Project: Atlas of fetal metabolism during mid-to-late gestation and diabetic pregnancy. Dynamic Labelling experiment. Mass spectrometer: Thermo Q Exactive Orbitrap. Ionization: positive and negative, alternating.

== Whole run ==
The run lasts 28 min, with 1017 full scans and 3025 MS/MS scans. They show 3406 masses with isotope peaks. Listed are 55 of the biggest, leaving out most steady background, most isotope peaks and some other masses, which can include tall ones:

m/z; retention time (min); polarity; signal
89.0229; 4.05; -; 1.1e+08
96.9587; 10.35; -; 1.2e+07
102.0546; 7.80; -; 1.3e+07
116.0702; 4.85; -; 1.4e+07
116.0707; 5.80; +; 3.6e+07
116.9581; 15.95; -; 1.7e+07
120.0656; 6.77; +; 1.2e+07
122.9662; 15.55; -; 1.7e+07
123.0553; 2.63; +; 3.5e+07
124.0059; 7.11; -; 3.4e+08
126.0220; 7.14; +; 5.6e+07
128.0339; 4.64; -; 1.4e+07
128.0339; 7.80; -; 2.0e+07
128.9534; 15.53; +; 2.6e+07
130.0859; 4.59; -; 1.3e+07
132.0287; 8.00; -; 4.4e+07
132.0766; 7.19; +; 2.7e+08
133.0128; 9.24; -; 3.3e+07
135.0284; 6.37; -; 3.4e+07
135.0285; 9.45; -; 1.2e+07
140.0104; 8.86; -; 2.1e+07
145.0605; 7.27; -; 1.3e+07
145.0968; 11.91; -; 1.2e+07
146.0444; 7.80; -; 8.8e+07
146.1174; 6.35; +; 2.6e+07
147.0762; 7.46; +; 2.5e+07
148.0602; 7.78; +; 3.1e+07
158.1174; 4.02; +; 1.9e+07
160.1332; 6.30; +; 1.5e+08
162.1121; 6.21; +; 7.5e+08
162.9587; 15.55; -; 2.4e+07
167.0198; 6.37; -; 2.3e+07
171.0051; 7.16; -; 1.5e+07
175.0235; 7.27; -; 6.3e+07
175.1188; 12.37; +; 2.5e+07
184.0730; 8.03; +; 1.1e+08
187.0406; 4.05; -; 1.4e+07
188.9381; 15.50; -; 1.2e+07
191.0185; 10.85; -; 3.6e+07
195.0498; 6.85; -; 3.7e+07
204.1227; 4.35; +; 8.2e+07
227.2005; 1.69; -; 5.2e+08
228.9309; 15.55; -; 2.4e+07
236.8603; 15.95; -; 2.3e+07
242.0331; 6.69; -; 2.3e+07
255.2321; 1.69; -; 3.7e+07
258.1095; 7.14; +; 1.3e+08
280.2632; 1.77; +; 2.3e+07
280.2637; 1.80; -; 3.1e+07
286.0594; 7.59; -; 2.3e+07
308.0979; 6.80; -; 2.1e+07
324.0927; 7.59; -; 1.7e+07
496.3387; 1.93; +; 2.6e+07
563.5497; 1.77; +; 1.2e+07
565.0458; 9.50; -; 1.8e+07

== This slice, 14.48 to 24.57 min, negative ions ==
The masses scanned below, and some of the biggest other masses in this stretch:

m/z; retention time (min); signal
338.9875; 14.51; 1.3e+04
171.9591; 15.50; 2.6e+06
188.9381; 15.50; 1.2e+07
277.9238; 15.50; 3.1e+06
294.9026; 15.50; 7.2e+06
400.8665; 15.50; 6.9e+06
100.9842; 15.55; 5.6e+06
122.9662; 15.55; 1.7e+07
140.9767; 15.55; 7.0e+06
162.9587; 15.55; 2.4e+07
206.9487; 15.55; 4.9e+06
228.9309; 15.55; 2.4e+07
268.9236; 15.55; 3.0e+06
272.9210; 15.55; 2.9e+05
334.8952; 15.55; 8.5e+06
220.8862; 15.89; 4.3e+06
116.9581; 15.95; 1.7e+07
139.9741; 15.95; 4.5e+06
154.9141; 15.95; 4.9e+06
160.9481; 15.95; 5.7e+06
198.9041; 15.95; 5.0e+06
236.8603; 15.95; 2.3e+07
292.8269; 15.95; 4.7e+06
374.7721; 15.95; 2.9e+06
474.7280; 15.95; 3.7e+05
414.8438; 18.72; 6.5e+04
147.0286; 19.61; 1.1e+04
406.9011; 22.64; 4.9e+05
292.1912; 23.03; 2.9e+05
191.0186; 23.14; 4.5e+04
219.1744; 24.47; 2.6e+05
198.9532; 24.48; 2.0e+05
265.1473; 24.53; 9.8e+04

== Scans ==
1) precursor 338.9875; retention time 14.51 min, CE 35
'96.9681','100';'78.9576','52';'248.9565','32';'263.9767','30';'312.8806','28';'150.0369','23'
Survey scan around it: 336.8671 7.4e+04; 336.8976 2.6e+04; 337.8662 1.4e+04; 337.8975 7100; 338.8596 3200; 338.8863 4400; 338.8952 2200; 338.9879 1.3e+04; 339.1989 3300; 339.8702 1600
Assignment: Ion C6H13O12P2-, likely [M-H]- of C6H14O12P2; structure open. The spectrum may be mixed.

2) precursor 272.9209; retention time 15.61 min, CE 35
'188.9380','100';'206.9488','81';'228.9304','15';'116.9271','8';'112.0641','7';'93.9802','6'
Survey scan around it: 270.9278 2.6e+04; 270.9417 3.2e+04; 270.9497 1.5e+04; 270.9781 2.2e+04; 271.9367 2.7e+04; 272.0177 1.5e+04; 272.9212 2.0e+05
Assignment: Likely inorganic or metal-containing ion. (p = 0.80)

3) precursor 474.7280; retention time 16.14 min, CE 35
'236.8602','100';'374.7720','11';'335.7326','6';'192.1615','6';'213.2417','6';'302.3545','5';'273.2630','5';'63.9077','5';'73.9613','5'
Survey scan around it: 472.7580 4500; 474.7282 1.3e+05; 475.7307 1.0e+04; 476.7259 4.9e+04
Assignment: Likely inorganic or metal-containing ion. (p = 0.65)

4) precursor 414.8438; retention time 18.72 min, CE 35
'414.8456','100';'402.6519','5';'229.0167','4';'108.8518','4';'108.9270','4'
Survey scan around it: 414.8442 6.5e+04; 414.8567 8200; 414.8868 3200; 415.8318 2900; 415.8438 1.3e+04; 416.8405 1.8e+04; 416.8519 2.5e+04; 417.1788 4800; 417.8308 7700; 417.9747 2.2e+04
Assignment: Likely inorganic or metal-containing ion. (p = 0.65)

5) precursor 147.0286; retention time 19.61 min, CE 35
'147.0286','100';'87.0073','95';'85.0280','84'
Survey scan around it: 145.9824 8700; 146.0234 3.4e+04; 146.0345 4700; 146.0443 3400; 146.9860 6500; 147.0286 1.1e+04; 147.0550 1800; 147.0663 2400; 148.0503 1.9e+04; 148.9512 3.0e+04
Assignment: Composition C5H7O5-; not identified further.

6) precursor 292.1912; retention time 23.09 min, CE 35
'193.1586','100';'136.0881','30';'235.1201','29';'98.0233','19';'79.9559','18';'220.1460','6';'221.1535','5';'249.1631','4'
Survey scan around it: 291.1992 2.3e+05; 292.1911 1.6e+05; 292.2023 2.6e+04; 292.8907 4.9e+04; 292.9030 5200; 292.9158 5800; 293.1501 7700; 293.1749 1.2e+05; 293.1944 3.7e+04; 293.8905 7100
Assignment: Ion C17H26NO3-, likely [M-H]- of C17H27NO3; structure open.

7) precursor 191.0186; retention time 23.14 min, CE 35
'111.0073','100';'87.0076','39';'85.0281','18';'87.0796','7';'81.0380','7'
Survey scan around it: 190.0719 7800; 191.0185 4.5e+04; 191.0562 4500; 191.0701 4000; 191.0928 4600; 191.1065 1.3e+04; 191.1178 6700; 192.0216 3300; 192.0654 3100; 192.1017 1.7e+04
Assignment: Best ion formula, uncertain: C6H7O7-. This scan alone may not settle the call.

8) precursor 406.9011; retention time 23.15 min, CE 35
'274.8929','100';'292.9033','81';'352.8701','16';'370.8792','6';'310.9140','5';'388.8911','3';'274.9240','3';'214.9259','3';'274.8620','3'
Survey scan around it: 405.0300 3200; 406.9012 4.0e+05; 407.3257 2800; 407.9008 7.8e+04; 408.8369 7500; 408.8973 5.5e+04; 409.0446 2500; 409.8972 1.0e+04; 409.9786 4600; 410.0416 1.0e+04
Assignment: Likely inorganic or metal-containing ion. (p = 0.80)

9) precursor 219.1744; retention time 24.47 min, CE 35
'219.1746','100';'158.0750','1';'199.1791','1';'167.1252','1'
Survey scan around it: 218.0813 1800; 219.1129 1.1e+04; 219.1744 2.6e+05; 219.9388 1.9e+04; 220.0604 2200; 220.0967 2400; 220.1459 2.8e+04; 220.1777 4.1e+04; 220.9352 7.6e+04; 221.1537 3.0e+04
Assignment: Best ion formula, uncertain: C15H23O-.

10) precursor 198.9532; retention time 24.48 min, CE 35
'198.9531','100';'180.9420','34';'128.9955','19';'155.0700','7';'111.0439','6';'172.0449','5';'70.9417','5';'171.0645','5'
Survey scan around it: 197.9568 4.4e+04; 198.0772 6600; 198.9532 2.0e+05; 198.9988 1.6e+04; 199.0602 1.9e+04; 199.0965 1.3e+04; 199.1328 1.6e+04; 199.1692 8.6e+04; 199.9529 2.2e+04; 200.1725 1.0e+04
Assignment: Likely inorganic or metal-containing ion. This scan alone may not settle the call. (p = 0.78)

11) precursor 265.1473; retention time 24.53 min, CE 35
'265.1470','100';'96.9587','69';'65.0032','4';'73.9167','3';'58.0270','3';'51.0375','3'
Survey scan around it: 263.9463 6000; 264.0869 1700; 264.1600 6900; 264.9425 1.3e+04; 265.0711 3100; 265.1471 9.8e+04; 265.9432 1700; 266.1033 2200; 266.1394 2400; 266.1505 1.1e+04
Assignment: Best ion formula, uncertain: C12H25O4S-.

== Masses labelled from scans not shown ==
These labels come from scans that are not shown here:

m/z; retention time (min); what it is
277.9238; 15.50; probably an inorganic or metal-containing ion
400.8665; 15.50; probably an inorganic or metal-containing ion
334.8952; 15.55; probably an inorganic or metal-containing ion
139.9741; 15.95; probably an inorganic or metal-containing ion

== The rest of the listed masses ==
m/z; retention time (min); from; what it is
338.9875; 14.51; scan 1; probably C6H14O12P2 [M-H]- (the spectrum may be mixed)
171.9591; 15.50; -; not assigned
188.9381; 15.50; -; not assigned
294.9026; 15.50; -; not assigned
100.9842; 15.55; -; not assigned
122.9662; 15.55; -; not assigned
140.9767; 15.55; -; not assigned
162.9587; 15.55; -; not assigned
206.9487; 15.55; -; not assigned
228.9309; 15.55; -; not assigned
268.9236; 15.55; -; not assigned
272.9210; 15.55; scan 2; probably an inorganic or metal-containing ion
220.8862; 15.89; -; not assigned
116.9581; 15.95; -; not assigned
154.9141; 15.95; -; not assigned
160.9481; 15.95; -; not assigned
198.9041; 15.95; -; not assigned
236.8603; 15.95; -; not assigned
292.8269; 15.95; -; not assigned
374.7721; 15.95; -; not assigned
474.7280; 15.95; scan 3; probably an inorganic or metal-containing ion
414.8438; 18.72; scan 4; probably an inorganic or metal-containing ion
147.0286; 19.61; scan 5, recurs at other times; probably C5H7O5- (perhaps background, or a peak's tail)
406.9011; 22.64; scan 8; probably an inorganic or metal-containing ion
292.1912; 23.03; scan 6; probably C17H27NO3 [M-H]-
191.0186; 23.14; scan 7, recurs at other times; tentatively C6H7O7- (perhaps background, or a peak's tail)
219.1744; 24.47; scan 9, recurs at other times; tentatively C15H23O- (perhaps background, or a peak's tail)
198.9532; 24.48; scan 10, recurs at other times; probably an inorganic or metal-containing ion (perhaps background, or a peak's tail)
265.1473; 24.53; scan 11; tentatively C12H25O4S-